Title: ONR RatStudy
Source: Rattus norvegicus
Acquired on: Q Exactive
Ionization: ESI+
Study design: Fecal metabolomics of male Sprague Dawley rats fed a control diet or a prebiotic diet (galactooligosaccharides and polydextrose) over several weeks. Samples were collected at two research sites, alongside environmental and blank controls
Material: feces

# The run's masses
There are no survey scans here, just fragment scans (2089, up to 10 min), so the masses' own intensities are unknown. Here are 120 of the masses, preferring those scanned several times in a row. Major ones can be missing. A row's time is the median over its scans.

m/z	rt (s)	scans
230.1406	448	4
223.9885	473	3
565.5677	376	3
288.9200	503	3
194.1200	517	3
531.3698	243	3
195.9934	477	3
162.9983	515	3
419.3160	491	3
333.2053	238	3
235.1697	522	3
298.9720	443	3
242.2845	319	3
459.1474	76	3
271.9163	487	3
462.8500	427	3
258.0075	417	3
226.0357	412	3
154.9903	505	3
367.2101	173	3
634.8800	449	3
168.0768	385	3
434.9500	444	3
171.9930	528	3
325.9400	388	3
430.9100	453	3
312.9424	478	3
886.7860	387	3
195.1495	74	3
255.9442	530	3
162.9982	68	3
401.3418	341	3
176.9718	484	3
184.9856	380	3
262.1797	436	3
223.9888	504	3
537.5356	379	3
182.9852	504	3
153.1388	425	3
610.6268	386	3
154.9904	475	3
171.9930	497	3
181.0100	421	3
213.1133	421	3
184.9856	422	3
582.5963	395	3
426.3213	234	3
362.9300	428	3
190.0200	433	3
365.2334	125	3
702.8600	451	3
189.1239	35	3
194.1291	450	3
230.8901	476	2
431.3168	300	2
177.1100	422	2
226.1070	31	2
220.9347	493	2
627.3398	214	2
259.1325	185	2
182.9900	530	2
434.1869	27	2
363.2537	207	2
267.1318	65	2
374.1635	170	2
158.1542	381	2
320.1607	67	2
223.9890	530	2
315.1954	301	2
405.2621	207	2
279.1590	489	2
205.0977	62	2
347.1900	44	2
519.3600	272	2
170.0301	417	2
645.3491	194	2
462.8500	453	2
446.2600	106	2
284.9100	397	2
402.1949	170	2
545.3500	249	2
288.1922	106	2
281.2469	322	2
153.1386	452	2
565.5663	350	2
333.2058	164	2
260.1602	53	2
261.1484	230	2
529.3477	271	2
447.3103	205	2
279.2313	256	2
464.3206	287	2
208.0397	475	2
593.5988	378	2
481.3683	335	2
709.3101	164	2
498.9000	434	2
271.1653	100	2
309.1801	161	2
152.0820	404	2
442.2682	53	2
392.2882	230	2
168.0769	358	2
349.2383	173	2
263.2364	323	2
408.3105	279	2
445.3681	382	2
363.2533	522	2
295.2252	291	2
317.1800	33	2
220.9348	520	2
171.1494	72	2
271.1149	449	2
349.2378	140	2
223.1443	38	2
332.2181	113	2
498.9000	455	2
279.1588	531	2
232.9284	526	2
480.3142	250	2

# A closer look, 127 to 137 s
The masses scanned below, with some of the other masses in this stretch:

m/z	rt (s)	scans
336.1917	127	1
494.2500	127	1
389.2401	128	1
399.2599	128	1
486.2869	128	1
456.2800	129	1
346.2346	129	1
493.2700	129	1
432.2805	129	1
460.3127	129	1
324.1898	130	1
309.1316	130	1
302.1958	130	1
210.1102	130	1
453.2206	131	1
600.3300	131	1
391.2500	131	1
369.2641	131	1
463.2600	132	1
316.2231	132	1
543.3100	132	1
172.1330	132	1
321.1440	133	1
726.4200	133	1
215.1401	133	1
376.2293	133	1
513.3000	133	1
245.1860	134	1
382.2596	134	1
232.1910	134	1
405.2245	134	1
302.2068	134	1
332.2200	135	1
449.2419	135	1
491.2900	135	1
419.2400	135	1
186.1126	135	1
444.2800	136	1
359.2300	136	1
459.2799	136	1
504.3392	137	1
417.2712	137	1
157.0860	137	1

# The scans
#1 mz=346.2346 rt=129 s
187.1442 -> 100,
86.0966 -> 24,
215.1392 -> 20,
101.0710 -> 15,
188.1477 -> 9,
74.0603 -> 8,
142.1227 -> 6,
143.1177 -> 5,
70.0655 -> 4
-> Likely formula C16H31N3O5 ([M+H]+, ion C16H32N3O5+). Likely class: Polypeptides.
Structure candidates for C16H31N3O5 [M+H]+, most likely first: Thr-Ile-Ile, CCC(C)C(NC(=O)C(NC(=O)C(N)C(C)O)C(C)CC)C(=O)O: 0.13 | Thr-Ile-Leu, CCC(C)C(NC(=O)C(N)C(C)O)C(=O)NC(CC(C)C)C(=O)O: 0.07 | Thr-Leu-Ile, CCC(C)C(NC(=O)C(CC(C)C)NC(=O)C(N)C(C)O)C(=O)O: 0.05 | not listed: 0.75
Peak formulas, by exact mass: 74.0603 = C3H8NO+ | 86.0966 = C5H12N+ | 101.0710 = C4H9N2O+ | 142.1227 = C8H16NO+ | 143.1177 = C7H15N2O+ | 187.1442 = C9H19N2O2+ | 215.1392 = C10H19N2O3+

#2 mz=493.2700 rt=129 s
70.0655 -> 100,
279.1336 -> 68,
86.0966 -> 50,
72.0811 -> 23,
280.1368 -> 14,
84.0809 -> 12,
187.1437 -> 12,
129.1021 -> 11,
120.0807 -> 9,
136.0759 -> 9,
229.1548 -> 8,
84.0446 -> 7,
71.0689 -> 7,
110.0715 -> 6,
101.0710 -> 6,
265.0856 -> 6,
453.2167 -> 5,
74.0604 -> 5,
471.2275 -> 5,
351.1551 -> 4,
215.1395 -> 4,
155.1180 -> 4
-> Small ions: 120.0807 C8H10N+, 101.0710 C4H9N2O+, 86.0966 C5H12N+, 84.0809 C5H10N+, 84.0446 C4H6NO+, 72.0811 C4H10N+, 70.0655 C4H8N+. Often a marker: 86.0966 (leucine or isoleucine immonium), 70.0655 (proline immonium); isomers are possible. Candidate ion formulas, none certain: C29H37N2O5+, score 0.29. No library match.

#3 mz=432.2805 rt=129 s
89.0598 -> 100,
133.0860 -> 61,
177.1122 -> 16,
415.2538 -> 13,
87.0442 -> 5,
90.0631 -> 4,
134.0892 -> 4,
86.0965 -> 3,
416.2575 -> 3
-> Likely Nonaethylene glycol, OCCOCCOCCOCCOCCOCCOCCOCCOCCO (C18H38O10, [M+NH4]+). Likely class: Organooxygen compounds.
Structure candidates for C18H38O10 [M+NH4]+, most likely first: Nonaethylene glycol, OCCOCCOCCOCCOCCOCCOCCOCCOCCO: 0.88 | not listed: 0.12
Peak formulas, by exact mass: 87.0442 = C4H7O2+ | 89.0598 = C4H9O2+ (*CCOCCO) | 133.0860 = C6H13O3+ (*CCOCCOCCO) | 177.1122 = C8H17O4+ (*CCOCCOCCOCCO) | 415.2538 = C18H39O10+ (loss of NH3)

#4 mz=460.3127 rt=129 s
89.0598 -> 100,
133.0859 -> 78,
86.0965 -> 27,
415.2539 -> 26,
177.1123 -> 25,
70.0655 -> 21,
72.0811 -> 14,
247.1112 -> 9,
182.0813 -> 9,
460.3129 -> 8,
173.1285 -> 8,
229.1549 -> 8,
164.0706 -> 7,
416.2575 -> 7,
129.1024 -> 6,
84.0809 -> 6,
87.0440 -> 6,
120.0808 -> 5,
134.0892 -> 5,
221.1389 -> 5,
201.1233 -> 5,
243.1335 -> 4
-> Best ion formula, uncertain: C20H46NO10+. Likely class: Organooxygen compounds.
Peak formulas, by exact mass: 87.0440 = C4H7O2+ | 89.0598 = C4H9O2+ | 133.0859 = C6H13O3+ | 164.0706 = C9H10NO2+ | 177.1123 = C8H17O4+ | 182.0813 = C9H12NO3+ | 221.1389 = C10H21O5+ | 415.2539 = C18H39O10+ (loss of C2H7N) | 460.3129 = C20H46NO10+ precursor

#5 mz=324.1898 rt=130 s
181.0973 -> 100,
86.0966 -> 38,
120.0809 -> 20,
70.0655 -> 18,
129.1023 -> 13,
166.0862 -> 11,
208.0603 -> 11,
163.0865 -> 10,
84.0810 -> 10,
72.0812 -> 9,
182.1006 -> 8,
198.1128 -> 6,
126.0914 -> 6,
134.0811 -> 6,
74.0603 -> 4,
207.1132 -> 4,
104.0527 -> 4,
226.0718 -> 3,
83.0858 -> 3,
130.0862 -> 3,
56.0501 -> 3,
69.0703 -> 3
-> Best ion formula, uncertain: C14H27N3NaO4+. A better scan would help confirm this.
Peak formulas, by exact mass: 70.0655 = C4H8N+ | 72.0812 = C4H10N+ | 74.0603 = C3H8NO+ | 84.0810 = C5H10N+ | 86.0966 = C5H12N+ | 120.0809 = C8H10N+ | 126.0914 = C7H12NO+ | 129.1023 = C6H13N2O+ | 134.0811 = C5H12NO3+ | 163.0865 = C9H11N2O+ | 166.0862 = C9H12NO2+ | 181.0973 = C9H13N2O2+ | 198.1128 = C10H16NO3+

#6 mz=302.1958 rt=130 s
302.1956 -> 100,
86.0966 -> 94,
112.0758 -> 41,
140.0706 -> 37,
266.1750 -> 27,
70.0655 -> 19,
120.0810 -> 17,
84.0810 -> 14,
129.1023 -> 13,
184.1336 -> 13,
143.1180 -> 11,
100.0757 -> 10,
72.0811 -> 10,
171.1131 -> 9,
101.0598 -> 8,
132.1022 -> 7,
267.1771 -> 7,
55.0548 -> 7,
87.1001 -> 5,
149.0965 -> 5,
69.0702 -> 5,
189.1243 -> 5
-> Likely formula C15H27NO5 ([M+H]+, ion C15H28NO5+). A better scan would help confirm this.
Peak formulas, by exact mass: 55.0548 = C4H7+ | 69.0702 = C5H9+ | 70.0655 = C4H8N+ | 72.0811 = C4H10N+ | 84.0810 = C5H10N+ | 86.0966 = C5H12N+ | 100.0757 = C5H10NO+ | 101.0598 = C5H9O2+ | 112.0758 = C6H10NO+ | 120.0810 = C8H10N+ | 132.1022 = C6H14NO2+ | 140.0706 = C7H10NO2+ | 149.0965 = C10H13O+ | 184.1336 = C10H18NO2+ | 266.1750 = C15H24NO3+ (loss of 2 H2O) | 302.1956 = C15H28NO5+ precursor

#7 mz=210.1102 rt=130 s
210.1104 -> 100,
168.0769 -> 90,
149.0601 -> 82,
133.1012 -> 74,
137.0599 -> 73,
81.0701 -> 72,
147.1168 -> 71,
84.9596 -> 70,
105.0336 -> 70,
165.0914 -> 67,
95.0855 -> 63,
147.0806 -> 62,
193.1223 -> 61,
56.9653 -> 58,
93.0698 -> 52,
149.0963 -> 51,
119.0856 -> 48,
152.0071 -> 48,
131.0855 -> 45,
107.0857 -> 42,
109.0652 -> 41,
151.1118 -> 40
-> Best ion formula, uncertain: C9H17NNaO3+. This ion alone may not settle the call.

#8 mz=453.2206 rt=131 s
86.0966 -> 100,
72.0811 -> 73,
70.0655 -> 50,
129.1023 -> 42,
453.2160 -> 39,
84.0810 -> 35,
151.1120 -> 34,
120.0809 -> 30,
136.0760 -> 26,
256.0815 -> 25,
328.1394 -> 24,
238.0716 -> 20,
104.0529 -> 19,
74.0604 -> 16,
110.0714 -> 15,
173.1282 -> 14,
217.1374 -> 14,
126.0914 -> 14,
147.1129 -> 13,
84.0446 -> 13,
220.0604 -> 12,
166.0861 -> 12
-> Best ion formula, uncertain: C22H33N2O8+. A better scan would help confirm this.
Peak formulas, by exact mass: 70.0655 = C4H8N+ | 72.0811 = C4H10N+ | 74.0604 = C3H8NO+ | 84.0446 = C4H6NO+ | 84.0810 = C5H10N+ | 86.0966 = C5H12N+ | 120.0809 = C8H10N+ | 126.0914 = C7H12NO+ | 129.1023 = C6H13N2O+ | 136.0760 = C8H10NO+ | 147.1129 = C6H15N2O2+ | 151.1120 = C10H15O+ | 166.0861 = C9H12NO2+ | 173.1282 = C8H17N2O2+ | 220.0604 = C11H10NO4+ | 238.0716 = C11H12NO5+ | 256.0815 = C11H14NO6+ | 328.1394 = C15H22NO7+

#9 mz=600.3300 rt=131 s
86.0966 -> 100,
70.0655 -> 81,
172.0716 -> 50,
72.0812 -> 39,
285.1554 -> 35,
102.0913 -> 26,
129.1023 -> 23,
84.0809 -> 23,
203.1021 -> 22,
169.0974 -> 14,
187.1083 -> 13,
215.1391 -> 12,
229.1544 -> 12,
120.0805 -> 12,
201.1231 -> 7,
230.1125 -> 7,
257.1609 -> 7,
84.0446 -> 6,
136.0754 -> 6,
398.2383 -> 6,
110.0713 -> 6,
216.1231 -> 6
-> Small ions: 120.0805 C8H10N+, 86.0966 C5H12N+, 84.0809 C5H10N+, 84.0446 C4H6NO+, 72.0812 C4H10N+, 70.0655 C4H8N+. Often a marker: 86.0966 (leucine or isoleucine immonium), 84.0809 (lysine or pipecolate immonium), 70.0655 (proline immonium); isomers are possible. No formula scored well. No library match.

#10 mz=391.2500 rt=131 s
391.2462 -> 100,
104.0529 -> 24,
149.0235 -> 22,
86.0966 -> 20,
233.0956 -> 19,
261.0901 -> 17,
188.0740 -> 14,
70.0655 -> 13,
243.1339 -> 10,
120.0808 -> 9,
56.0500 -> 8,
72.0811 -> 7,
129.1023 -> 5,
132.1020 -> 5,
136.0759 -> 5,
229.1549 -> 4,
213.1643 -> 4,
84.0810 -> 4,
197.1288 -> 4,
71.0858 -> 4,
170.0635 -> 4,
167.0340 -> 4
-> Small ions: 120.0808 C8H10N+, 86.0966 C5H12N+, 84.0810 C5H10N+, 72.0811 C4H10N+, 71.0858 C5H11+, 70.0655 C4H8N+, 56.0500 C3H6N+. Often a marker: 120.0808 (phenylalanine immonium), 86.0966 (leucine or isoleucine immonium), 84.0810 (lysine or pipecolate immonium); isomers are possible. No formula scored well. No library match.

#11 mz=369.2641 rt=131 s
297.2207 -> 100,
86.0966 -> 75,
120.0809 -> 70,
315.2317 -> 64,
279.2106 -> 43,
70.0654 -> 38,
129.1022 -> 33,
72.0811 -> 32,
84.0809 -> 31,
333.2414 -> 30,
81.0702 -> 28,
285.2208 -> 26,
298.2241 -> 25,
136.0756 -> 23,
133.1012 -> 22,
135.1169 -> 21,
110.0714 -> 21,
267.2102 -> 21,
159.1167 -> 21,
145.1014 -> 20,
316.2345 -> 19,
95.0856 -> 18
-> Losses from the precursor: 2 H2O to 333.2414, 3 H2O to 315.2317. Small ions: 159.1167 C12H15+, 145.1014 C11H13+, 135.1169 C10H15+, 133.1012 C10H13+, 120.0809 C8H10N+, 95.0856 C7H11+, 86.0966 C5H12N+, 84.0809 C5H10N+, 81.0702 C6H9+, 72.0811 C4H10N+, 70.0654 C4H8N+. Often a marker: 120.0809 (phenylalanine immonium), 86.0966 (leucine or isoleucine immonium), 84.0809 (lysine or pipecolate immonium); isomers are possible. Candidate ion formulas, none certain: C22H33N4O+, score 0.14. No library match.

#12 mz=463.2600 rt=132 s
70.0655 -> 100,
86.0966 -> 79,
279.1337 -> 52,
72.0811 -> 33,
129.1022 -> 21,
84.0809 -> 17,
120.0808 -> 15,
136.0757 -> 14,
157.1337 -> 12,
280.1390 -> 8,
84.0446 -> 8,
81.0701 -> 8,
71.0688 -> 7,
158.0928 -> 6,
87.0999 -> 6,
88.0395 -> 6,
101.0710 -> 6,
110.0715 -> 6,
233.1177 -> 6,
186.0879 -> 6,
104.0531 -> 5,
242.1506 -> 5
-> Small ions: 120.0808 C8H10N+, 101.0710 C4H9N2O+, 88.0395 C3H6NO2+, 86.0966 C5H12N+, 84.0809 C5H10N+, 84.0446 C4H6NO+, 81.0701 C6H9+, 72.0811 C4H10N+, 70.0655 C4H8N+. Often a marker: 120.0808 (phenylalanine immonium), 86.0966 (leucine or isoleucine immonium), 84.0809 (lysine or pipecolate immonium); isomers are possible. Candidate ion formulas, none certain: C28H35N2O4+, score 0.23. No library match.

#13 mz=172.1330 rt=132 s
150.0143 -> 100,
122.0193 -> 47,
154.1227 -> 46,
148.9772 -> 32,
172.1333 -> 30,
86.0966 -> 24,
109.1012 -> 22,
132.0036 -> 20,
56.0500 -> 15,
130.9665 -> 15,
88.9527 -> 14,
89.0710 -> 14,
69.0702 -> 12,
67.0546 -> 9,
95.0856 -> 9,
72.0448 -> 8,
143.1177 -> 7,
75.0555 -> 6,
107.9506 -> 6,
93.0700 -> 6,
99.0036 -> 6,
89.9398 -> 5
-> Likely formula C9H17NO2 ([M+H]+, ion C9H18NO2+). Some main peaks are unassigned, so the spectrum may be mixed.

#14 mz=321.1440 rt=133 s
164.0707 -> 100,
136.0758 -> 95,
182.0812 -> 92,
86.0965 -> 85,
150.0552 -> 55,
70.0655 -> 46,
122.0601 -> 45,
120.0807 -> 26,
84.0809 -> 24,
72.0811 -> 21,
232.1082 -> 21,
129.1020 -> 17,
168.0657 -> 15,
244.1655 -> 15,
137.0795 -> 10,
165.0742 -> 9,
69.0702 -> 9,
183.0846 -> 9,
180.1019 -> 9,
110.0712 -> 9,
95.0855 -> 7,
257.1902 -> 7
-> Best ion formula, uncertain: C16H21N2O5+. This spectrum alone may not be enough to confirm it.
Peak formulas, by exact mass: 69.0702 = C5H9+ | 70.0655 = C4H8N+ | 72.0811 = C4H10N+ | 84.0809 = C5H10N+ | 86.0965 = C5H12N+ | 95.0855 = C7H11+ | 120.0807 = C8H10N+ | 122.0601 = C7H8NO+ | 129.1020 = C6H13N2O+ | 136.0758 = C8H10NO+ | 150.0552 = C8H8NO2+ | 164.0707 = C9H10NO2+ | 168.0657 = C8H10NO3+ | 180.1019 = C10H14NO2+ | 182.0812 = C9H12NO3+ | 232.1082 = C14H16O3+•

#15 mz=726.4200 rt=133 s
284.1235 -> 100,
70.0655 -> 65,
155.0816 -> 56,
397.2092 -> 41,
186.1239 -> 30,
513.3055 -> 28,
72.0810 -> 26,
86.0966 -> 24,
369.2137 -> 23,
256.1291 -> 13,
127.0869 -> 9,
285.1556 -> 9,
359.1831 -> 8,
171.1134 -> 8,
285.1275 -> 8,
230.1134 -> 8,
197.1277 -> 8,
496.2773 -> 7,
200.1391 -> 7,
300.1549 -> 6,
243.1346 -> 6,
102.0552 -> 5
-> Small ions: 102.0552 C4H8NO2+, 86.0966 C5H12N+, 72.0810 C4H10N+, 70.0655 C4H8N+. Often a marker: 86.0966 (leucine or isoleucine immonium), 70.0655 (proline immonium); isomers are possible. No formula scored well. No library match.

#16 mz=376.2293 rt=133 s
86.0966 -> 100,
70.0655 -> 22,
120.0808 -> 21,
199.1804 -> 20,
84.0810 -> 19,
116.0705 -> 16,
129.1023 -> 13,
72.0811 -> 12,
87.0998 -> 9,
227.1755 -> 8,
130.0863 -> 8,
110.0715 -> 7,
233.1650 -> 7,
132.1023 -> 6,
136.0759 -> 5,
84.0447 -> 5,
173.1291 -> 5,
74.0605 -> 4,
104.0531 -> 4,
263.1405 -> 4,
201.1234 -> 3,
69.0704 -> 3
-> [M+H]+ of C17H33N3O4S; a weak lead is Leu-Ile-Met, CCC(C)C(NC(=O)C(N)CC(C)C)C(=O)NC(CCSC)C(=O)O or something close to it.
Peak formulas, by exact mass: 70.0655 = C4H8N+ | 72.0811 = C4H10N+ | 84.0447 = C4H6NO+ | 84.0810 = C5H10N+ | 86.0966 = C5H12N+ | 110.0715 = C5H8N3+ | 116.0705 = C5H10NO2+ | 120.0808 = C8H10N+ | 129.1023 = C6H13N2O+ | 130.0863 = C6H12NO2+ | 132.1023 = C6H14NO2+ | 136.0759 = C8H10NO+ | 173.1291 = C8H17N2O2+ | 199.1804 = C11H23N2O+ | 227.1755 = C12H23N2O2+ | 233.1650 = C14H21N2O+

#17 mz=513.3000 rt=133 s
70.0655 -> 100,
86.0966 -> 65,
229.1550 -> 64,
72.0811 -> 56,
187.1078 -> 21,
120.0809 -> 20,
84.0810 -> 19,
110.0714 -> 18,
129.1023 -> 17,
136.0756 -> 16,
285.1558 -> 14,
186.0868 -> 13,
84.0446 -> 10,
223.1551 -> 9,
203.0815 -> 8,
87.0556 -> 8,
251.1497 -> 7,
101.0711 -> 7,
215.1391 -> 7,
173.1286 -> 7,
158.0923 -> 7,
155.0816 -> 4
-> Likely formula C23H40N6O7 ([M+H]+, ion C23H41N6O7+). A better scan would help confirm this.
Structure candidates for C23H40N6O7 [M+H]+, most likely first: CCC(C)C(NC(=O)C1CCCN1C(=O)C(NC(=O)C(C)NC(=O)C(N)CC(N)=O)C(C)C)C(=O)O (in silico): 0.08 | CC(C)CC(NC(=O)C1CCCN1C(=O)C(NC(=O)C(C)NC(=O)C(N)CC(N)=O)C(C)C)C(=O)O (in silico): 0.03 | not listed: 0.89
Peak formulas, by exact mass: 70.0655 = C4H8N+ | 72.0811 = C4H10N+ | 84.0446 = C4H6NO+ | 84.0810 = C5H10N+ | 86.0966 = C5H12N+ | 87.0556 = C3H7N2O+ | 101.0711 = C4H9N2O+ | 110.0714 = C5H8N3+ | 120.0809 = C8H10N+ | 129.1023 = C6H13N2O+ | 136.0756 = C8H10NO+ | 155.0816 = C7H11N2O2+ | 158.0923 = C6H12N3O2+ | 173.1286 = C8H17N2O2+ | 186.0868 = C7H12N3O3+ | 187.1078 = C8H15N2O3+ | 203.0815 = C11H11N2O2+ | 215.1391 = C10H19N2O3+ | 229.1550 = C11H21N2O3+ | 285.1558 = C12H21N4O4+

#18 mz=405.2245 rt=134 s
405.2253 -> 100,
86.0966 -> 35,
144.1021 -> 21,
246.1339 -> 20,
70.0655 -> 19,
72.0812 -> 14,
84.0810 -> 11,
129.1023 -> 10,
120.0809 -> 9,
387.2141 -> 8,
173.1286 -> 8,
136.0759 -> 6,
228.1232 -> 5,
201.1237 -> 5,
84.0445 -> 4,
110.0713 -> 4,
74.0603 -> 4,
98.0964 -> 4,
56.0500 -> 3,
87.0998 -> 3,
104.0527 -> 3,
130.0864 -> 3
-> Likely formula C18H32N2O8 ([M+H]+, ion C18H33N2O8+). Likely class: Carboxylic acids and derivatives. A better scan would help confirm this.
Peak formulas, by exact mass: 56.0500 = C3H6N+ | 70.0655 = C4H8N+ | 72.0812 = C4H10N+ | 74.0603 = C3H8NO+ | 84.0445 = C4H6NO+ | 84.0810 = C5H10N+ | 86.0966 = C5H12N+ | 98.0964 = C6H12N+ | 120.0809 = C8H10N+ | 129.1023 = C6H13N2O+ | 130.0864 = C6H12NO2+ | 136.0759 = C8H10NO+ | 144.1021 = C7H14NO2+ | 173.1286 = C8H17N2O2+ | 201.1237 = C9H17N2O3+ | 228.1232 = C11H18NO4+ | 246.1339 = C11H20NO5+ | 387.2141 = C18H31N2O7+ (loss of H2O) | 405.2253 = C18H33N2O8+ precursor

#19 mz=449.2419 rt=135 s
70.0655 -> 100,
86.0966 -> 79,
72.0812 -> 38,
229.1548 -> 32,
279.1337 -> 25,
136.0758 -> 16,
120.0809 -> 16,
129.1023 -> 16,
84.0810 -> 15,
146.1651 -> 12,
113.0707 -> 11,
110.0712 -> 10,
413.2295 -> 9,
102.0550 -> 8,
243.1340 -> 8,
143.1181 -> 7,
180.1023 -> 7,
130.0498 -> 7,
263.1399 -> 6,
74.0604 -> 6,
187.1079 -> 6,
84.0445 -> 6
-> Best ion formula, uncertain: C22H33N4O6+.
Peak formulas, by exact mass: 70.0655 = C4H8N+ | 72.0812 = C4H10N+ | 74.0604 = C3H8NO+ | 84.0445 = C4H6NO+ | 84.0810 = C5H10N+ | 86.0966 = C5H12N+ | 102.0550 = C4H8NO2+ | 110.0712 = C5H8N3+ | 113.0707 = C5H9N2O+ | 120.0809 = C8H10N+ | 129.1023 = C6H13N2O+ | 130.0498 = C5H8NO3+ | 136.0758 = C8H10NO+ | 143.1181 = C7H15N2O+ | 146.1651 = C7H20N3+ | 180.1023 = C10H14NO2+ | 187.1079 = C8H15N2O3+ | 229.1548 = C11H21N2O3+ | 243.1340 = C11H19N2O4+ | 263.1399 = C14H19N2O3+ | 279.1337 = C14H19N2O4+

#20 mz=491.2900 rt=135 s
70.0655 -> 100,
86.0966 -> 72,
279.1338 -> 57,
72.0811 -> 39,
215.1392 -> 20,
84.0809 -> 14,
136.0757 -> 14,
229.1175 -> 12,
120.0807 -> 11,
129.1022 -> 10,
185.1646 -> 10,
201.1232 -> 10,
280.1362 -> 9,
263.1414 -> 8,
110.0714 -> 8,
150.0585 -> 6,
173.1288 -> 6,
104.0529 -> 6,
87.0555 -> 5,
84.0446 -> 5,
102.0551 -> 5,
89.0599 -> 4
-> Best ion formula, uncertain: C25H39N4O6+. A better scan would help confirm this.
Peak formulas, by exact mass: 70.0655 = C4H8N+ | 72.0811 = C4H10N+ | 84.0446 = C4H6NO+ | 84.0809 = C5H10N+ | 86.0966 = C5H12N+ | 87.0555 = C3H7N2O+ | 102.0551 = C4H8NO2+ | 110.0714 = C5H8N3+ | 120.0807 = C8H10N+ | 129.1022 = C6H13N2O+ | 136.0757 = C8H10NO+ | 173.1288 = C8H17N2O2+ | 185.1646 = C10H21N2O+ | 201.1232 = C9H17N2O3+ | 215.1392 = C10H19N2O3+ | 229.1175 = C10H17N2O4+ | 279.1338 = C14H19N2O4+

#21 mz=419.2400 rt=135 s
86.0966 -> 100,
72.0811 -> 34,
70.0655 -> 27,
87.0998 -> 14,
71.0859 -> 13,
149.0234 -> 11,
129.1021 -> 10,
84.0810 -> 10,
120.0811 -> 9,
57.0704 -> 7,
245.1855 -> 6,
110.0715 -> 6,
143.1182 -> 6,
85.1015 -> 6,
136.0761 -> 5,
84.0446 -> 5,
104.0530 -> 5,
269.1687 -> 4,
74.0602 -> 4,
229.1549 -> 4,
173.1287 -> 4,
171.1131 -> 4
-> Small ions: 120.0811 C8H10N+, 86.0966 C5H12N+, 85.1015 C6H13+, 84.0810 C5H10N+, 84.0446 C4H6NO+, 72.0811 C4H10N+, 71.0859 C5H11+, 70.0655 C4H8N+, 57.0704 C4H9+. Often a marker: 86.0966 (leucine or isoleucine immonium), 70.0655 (proline immonium); isomers are possible. Candidate ion formulas, none certain: C19H35N2O8+, score 0.11. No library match.

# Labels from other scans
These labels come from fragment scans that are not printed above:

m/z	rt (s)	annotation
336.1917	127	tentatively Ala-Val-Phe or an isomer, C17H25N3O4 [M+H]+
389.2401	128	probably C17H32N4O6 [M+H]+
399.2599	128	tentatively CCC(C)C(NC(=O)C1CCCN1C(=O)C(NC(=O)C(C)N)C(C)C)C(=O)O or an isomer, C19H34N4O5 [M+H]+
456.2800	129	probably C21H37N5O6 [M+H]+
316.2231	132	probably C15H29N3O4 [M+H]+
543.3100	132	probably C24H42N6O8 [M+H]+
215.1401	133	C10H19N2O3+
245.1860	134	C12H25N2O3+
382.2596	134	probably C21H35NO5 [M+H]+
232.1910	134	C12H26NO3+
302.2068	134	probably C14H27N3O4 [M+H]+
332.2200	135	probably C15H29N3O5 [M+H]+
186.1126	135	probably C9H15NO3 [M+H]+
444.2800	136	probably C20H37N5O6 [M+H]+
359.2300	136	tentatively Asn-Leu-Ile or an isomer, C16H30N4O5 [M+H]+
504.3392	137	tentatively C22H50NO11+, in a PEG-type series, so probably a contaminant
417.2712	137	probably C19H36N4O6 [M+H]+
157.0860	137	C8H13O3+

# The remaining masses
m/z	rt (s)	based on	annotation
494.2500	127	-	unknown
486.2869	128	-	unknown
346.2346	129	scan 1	probably C16H31N3O5 [M+H]+
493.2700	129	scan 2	unknown
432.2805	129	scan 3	likely Nonaethylene glycol, C18H38O10 [M+NH4]+, usually a lab contaminant
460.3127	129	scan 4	tentatively C20H46NO10+, in a PEG-type series, so probably a contaminant
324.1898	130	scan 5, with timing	probably [M+Na]+ of the molecule that gives 302.2068 (C14H27N3O4)
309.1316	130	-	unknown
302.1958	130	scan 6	probably C15H27NO5 [M+H]+
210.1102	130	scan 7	tentatively C9H17NNaO3+
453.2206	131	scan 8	tentatively C22H33N2O8+
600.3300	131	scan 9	unknown
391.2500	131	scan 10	unknown
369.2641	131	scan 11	unknown
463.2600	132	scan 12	unknown
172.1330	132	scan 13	probably C9H17NO2 [M+H]+ (the spectrum may be mixed)
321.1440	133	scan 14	tentatively C16H21N2O5+
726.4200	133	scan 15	unknown
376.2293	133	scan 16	tentatively Leu-Ile-Met or an isomer, C17H33N3O4S [M+H]+
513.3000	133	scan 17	probably C23H40N6O7 [M+H]+
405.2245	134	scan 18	probably C18H32N2O8 [M+H]+
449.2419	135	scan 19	tentatively C22H33N4O6+
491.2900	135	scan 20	tentatively C25H39N4O6+
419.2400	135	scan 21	unknown
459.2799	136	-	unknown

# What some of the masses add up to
- At 134 s, 2 masses probably come from one molecule, C14H27N3O4: 302.2068 [M+H]+ and 324.1898 [M+Na]+.